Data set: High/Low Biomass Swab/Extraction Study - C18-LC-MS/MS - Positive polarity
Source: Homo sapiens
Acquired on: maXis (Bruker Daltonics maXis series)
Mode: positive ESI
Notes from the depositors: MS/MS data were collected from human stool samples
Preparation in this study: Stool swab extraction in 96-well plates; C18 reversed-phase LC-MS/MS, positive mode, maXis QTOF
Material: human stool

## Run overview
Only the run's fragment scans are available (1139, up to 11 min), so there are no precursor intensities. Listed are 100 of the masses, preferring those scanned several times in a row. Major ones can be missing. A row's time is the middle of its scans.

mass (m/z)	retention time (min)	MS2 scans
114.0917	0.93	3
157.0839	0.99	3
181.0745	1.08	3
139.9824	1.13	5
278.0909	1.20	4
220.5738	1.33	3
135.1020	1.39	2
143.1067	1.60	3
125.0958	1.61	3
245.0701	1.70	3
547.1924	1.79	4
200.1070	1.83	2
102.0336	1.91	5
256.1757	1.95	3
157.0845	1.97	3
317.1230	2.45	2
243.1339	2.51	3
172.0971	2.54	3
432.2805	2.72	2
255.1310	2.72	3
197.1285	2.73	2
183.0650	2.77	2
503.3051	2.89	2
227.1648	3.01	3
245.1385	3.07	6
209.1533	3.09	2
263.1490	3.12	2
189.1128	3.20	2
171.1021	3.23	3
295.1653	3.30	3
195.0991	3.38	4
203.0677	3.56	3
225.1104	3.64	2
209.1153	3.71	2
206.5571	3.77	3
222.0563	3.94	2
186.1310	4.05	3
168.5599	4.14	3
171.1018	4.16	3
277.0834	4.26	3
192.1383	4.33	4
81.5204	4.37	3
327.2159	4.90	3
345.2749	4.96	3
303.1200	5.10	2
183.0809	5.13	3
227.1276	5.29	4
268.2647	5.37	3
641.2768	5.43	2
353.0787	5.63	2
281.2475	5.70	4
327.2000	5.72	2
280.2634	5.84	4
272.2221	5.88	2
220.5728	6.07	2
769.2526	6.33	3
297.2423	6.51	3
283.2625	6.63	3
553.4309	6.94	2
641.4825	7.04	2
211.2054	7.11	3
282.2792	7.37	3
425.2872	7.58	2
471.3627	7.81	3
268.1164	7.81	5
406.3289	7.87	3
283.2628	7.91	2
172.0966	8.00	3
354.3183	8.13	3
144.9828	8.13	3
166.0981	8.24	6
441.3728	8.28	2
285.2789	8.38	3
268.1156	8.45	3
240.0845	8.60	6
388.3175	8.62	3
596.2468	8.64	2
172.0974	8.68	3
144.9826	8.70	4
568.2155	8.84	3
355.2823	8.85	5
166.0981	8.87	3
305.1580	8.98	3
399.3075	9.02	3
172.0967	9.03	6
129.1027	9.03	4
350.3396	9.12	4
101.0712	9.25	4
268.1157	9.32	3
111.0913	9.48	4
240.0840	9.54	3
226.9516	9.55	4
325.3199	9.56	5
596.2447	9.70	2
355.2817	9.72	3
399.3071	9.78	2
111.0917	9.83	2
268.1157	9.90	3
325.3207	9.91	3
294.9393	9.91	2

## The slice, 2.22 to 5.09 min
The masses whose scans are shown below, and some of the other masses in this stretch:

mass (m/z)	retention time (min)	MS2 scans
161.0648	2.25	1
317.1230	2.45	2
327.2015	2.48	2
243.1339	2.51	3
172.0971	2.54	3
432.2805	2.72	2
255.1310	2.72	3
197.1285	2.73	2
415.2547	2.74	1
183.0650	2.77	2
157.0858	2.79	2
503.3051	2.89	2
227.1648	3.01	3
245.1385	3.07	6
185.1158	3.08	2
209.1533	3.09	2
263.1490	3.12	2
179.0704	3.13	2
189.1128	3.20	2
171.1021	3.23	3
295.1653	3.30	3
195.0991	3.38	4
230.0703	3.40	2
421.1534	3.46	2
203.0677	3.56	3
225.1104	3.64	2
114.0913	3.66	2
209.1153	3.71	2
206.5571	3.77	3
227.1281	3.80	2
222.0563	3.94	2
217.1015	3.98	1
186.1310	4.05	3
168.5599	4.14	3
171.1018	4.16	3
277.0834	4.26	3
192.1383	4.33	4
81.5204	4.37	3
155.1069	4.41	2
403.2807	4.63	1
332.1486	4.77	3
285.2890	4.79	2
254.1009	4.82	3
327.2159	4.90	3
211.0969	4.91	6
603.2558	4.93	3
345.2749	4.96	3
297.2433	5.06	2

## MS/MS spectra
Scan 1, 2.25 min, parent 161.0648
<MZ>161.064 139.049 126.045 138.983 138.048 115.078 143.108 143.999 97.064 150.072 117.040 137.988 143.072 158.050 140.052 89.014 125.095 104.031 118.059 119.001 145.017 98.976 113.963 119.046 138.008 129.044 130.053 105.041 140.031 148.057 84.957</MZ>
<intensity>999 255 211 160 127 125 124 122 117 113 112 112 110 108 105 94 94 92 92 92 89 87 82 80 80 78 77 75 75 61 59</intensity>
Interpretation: Mass differences fit HNCO to 118.059.

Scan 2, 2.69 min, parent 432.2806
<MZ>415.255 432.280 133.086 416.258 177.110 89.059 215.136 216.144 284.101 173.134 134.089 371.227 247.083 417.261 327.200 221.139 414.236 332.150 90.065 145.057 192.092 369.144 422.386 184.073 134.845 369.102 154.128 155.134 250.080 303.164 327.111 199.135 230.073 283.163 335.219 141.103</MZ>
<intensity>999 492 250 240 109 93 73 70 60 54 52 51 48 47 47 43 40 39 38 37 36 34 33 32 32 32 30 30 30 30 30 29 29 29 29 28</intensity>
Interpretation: [M+NH4]+ of C18H38O10, probably Nonaethylene glycol, OCCOCCOCCOCCOCCOCCOCCOCCOCCO. Estimated probability 0.82. Likely class: Organooxygen compounds.
Ranked candidates for C18H38O10 [M+NH4]+: Nonaethylene glycol, OCCOCCOCCOCCOCCOCCOCCOCCOCCO 82% | not listed 18%
Peak formulas, by exact mass: m/z 432.280 C18H42NO10+ (precursor) | m/z 415.255 C18H39O10+ loss of NH3 | m/z 371.227 C16H35O9+ (piece *OCCOCCOCCOCCOCCOCCOCCOCCO) | m/z 327.200 C14H31O8+ (piece *OCCOCCOCCOCCOCCOCCOCCO) | m/z 221.139 C10H21O5+ (piece *CCOCCOCCOCCOCCO) | m/z 173.134 C13H17+ | m/z 133.086 C6H13O3+ (piece *CCOCCOCCO) | m/z 89.059 C4H9O2+ (piece *CCOCCO)

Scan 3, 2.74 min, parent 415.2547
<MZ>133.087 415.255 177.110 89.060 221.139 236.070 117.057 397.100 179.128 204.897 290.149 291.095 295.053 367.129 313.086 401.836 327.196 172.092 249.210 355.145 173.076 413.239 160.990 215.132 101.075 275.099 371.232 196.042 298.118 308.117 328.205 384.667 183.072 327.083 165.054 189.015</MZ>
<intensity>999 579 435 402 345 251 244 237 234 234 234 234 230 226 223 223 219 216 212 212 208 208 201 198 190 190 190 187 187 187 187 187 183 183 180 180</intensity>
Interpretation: Appears at about the same time as scan 2, and the two masses fit one molecule, C18H38O10, as [M+NH4]+ there and [M+H]+ here. [M+H]+ of C18H38O10; best candidate, uncertain: Nonaethylene glycol, OCCOCCOCCOCCOCCOCCOCCOCCOCCO. Much of the strong signal is not assigned to this ion.

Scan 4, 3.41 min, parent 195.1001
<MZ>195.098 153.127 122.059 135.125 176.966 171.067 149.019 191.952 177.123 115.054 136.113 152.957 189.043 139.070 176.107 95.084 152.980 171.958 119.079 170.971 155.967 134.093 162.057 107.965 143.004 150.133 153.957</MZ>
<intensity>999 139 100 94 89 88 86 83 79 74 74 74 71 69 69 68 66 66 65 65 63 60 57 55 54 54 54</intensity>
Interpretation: Composition C9H16NaO3+; not identified further. This ion alone may not settle the call.

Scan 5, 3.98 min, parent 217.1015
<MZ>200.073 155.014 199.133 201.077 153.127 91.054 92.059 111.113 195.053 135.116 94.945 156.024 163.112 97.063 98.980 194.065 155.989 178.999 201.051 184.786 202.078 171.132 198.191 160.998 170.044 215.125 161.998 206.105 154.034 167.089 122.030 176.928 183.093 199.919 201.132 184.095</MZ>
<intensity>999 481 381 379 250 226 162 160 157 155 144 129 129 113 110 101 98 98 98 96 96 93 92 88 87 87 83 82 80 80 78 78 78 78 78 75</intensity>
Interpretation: Composition C9H17N2O2S+; not identified further. A better scan would help confirm this.

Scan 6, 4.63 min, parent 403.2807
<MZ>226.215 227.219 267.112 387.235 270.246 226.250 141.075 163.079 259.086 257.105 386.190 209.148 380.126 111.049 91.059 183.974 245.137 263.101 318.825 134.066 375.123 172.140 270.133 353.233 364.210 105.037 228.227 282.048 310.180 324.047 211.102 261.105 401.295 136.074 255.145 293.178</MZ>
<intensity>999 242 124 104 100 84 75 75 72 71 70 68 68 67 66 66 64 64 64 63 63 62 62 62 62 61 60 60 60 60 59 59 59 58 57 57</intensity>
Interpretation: Ion formula probably C20H39N2O6+. Estimated probability 0.57.
Ranked candidates for C20H38N2O6 [M+H]+: CCCCCCCCCCCC(=O)NCCN(CCOCC(=O)O)CC(=O)O 38% | not listed 62%
Peak formulas, by exact mass: m/z 270.246 C16H32NO2+ | m/z 245.137 C12H21O5+ | m/z 226.215 C14H28NO+ | m/z 209.148 C8H21N2O4+

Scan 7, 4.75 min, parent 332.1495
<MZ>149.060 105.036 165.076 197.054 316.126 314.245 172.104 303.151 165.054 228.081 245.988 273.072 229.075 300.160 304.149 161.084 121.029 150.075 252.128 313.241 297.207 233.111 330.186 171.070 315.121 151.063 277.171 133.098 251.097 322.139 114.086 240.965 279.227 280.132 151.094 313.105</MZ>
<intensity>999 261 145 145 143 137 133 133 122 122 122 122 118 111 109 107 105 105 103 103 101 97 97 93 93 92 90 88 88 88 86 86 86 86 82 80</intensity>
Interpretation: Ion formula probably C18H22NO5+.

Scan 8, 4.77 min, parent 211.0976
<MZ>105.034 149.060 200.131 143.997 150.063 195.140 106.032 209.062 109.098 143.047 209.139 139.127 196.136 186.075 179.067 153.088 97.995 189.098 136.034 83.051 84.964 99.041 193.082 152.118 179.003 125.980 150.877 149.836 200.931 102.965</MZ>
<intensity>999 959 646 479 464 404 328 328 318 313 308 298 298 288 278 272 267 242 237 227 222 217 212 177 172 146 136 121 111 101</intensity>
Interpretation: Ion formula probably C11H15O4+. Much of the strong signal is not assigned to this ion.

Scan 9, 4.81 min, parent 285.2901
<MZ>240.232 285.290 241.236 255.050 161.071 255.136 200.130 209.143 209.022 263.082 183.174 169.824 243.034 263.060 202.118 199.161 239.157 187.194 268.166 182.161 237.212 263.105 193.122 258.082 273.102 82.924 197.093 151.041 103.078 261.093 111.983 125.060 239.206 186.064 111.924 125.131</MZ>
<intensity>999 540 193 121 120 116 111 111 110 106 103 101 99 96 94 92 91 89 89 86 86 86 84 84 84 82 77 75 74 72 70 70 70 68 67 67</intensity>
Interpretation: Likely formula C17H36N2O ([M+H]+, ion C17H37N2O+). A better scan would help confirm this. Estimated probability 0.74.
Ranked candidates for C17H36N2O [M+H]+: N-[3-(Dimethylamino)propyl]dodecanamide, CCCCCCCCCCCC(=O)NCCCN(C)C 9% | N-[3-(ethylamino)propyl]dodecanamide, CCCCCCCCCCCC(=O)NCCCNCC 6% | N-[2-(dimethylamino)ethyl]tridecanamide, CCCCCCCCCCCCC(=O)NCCN(C)C 5% | not listed 80%
Peak formulas, by exact mass: m/z 285.290 C17H37N2O+ (precursor) | m/z 240.232 C15H30NO+ loss of C2H7N | m/z 183.174 C12H23O+ | m/z 125.131 C9H17+

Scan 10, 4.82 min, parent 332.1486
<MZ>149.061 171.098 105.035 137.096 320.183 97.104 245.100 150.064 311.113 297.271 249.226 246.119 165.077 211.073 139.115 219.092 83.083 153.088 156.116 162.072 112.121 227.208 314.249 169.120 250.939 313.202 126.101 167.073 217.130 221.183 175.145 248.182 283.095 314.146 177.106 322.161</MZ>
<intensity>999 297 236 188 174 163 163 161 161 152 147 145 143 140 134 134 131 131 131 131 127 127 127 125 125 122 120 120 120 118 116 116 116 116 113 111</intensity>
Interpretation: Ion formula probably C18H22NO5+. A better scan would help confirm this. Much of the strong signal is not assigned to this ion.

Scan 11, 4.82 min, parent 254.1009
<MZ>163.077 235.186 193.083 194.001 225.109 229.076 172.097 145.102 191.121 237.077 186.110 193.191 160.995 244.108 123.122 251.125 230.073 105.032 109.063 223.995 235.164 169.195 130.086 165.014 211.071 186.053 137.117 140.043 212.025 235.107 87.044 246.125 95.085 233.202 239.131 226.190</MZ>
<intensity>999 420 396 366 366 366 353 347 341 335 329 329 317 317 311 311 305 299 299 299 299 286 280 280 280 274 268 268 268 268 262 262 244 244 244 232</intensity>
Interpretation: Small ions: 87.044 C4H7O2+.

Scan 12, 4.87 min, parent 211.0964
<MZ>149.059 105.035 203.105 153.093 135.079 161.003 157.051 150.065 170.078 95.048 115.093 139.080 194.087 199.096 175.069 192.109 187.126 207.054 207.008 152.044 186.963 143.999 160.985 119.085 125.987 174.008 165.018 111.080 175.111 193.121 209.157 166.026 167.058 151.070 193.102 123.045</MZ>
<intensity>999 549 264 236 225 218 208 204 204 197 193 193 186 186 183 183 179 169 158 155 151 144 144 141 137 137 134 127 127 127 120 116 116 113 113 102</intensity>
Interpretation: Likely formula C11H14O4 ([M+H]+, ion C11H15O4+). Much of the strong signal is not assigned to this ion.

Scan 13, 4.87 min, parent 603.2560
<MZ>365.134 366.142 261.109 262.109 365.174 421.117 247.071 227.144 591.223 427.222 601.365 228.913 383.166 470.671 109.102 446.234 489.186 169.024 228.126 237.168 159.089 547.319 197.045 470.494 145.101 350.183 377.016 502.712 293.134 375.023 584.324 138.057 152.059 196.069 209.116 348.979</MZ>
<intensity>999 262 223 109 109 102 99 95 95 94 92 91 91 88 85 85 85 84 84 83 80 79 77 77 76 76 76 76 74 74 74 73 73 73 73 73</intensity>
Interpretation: Small ions: 145.101 C11H13+, 109.102 C8H13+.

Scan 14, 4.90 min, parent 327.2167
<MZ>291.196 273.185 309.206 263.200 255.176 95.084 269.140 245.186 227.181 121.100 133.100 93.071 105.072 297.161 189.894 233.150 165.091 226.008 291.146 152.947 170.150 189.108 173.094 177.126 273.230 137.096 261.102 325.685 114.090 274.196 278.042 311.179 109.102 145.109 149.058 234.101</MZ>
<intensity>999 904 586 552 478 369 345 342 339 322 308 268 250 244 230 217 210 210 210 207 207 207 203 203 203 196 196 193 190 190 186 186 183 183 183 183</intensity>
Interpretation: Composition C18H31O5+; not identified further.

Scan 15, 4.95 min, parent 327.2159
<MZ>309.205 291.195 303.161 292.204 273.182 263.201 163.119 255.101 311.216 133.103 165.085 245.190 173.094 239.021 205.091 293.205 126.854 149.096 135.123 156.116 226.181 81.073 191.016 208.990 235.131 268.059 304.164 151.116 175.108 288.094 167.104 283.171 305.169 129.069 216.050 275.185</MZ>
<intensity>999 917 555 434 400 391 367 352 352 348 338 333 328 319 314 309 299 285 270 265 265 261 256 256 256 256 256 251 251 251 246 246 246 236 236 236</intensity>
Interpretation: Ion formula probably C18H31O5+. Much of the strong signal is not assigned to this ion.

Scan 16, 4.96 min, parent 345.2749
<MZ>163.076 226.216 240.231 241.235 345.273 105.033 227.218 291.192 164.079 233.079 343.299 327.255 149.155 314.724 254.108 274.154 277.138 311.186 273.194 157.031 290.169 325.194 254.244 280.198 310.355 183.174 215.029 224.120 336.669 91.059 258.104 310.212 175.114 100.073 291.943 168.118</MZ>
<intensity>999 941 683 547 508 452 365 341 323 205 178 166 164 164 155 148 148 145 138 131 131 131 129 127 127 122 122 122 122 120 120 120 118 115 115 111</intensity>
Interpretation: Ion formula probably C18H37N2O4+.

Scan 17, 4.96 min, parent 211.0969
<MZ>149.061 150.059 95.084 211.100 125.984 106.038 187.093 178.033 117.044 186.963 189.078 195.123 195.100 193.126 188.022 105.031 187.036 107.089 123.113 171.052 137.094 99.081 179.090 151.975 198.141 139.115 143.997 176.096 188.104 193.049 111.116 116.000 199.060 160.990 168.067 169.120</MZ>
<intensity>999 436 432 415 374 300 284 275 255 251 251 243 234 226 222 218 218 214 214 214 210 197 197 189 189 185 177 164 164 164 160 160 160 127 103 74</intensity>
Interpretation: Ion formula probably C11H15O4+. Much of the strong signal is not assigned to this ion.

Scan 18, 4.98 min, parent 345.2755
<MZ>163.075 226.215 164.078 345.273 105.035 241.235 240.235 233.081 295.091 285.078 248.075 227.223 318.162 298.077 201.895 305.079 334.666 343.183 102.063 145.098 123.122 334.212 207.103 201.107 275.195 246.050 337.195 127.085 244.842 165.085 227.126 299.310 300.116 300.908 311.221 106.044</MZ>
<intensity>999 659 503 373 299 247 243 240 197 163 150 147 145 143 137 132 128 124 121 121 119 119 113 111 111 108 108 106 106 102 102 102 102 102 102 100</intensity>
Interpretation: Tentative formulas, best first: C18H37N2O4+ 0.12.

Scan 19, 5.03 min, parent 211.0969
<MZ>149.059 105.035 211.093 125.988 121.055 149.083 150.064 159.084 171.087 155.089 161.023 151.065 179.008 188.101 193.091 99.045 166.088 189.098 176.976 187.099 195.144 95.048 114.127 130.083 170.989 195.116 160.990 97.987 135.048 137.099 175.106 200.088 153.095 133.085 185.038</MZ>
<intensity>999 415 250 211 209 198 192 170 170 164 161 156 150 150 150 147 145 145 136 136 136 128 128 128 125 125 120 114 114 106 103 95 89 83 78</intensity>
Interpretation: Likely formula C11H14O4 ([M+H]+, ion C11H15O4+). Much of the strong signal is not assigned to this ion.

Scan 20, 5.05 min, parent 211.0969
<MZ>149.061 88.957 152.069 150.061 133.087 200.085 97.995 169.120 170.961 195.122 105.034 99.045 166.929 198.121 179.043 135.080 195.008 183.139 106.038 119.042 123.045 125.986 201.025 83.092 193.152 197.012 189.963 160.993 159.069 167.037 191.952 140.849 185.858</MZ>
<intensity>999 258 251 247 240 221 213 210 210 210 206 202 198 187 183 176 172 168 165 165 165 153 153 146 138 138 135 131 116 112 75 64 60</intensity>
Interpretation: Ion formula probably C11H15O4+. Much of the strong signal is not assigned to this ion.

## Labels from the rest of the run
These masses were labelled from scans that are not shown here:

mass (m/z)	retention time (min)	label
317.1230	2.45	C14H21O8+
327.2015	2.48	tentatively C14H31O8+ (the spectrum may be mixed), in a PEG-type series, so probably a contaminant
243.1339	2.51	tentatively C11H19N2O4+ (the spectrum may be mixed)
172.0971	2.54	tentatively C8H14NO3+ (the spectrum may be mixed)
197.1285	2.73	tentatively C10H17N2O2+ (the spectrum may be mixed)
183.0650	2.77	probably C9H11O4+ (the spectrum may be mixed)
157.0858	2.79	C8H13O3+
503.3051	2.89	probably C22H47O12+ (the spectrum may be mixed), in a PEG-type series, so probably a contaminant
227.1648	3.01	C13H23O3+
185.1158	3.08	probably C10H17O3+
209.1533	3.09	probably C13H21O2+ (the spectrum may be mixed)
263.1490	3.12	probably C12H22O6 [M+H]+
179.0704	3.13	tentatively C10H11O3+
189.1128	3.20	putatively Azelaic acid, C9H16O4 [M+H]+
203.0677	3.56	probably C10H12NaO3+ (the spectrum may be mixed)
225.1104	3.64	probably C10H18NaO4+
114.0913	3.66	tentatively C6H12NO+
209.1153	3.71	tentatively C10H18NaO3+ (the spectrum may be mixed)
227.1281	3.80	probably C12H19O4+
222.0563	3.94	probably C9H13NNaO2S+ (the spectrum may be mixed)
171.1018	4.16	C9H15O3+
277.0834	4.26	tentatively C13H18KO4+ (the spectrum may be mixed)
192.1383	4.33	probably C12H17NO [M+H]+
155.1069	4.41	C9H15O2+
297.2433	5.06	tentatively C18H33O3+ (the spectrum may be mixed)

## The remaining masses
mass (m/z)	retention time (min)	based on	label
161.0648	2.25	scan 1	unknown
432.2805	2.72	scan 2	likely Nonaethylene glycol, C18H38O10 [M+NH4]+, usually a lab contaminant
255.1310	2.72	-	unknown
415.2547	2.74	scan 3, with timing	probably [M+H]+ of the molecule that gives 432.2805 (likely Nonaethylene glycol), usually a lab contaminant
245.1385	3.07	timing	probably [M+H-H2O]+ of the molecule that gives 263.1490 (C12H22O6)
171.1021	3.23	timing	probably [M+H-H2O]+ of the molecule that gives 189.1128 (putatively Azelaic acid)
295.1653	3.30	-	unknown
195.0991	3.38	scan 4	probably C9H16NaO3+
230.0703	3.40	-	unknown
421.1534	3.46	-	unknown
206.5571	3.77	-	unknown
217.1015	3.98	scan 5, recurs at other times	probably C9H17N2O2S+ (perhaps background, or a peak's tail)
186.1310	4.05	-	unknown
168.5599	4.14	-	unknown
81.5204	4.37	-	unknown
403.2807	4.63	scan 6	tentatively C20H39N2O6+
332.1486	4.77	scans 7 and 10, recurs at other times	tentatively C18H22NO5+ (perhaps background, or a peak's tail)
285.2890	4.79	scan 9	probably C17H36N2O [M+H]+
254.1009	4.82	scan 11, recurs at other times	unknown (perhaps background, or a peak's tail)
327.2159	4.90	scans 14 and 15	probably C18H31O5+
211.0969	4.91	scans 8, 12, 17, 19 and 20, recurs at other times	probably C11H14O4 [M+H]+ (the spectrum may be mixed) (perhaps background, or a peak's tail)
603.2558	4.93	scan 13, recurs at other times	unknown (perhaps background, or a peak's tail)
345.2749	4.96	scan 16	tentatively C18H37N2O4+

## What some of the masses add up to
- At 2.72 min, 2 masses probably come from one molecule, likely Nonaethylene glycol (C18H38O10), usually a lab contaminant: 432.2805 [M+NH4]+ and 415.2547 [M+H]+.
- At 3.12 min, 2 masses probably come from one molecule, C12H22O6: 263.1490 [M+H]+ and 245.1385 [M+H-H2O]+.
- At 3.20 min, 2 masses probably come from one molecule, putatively Azelaic acid (C9H16O4): 189.1128 [M+H]+ and 171.1021 [M+H-H2O]+.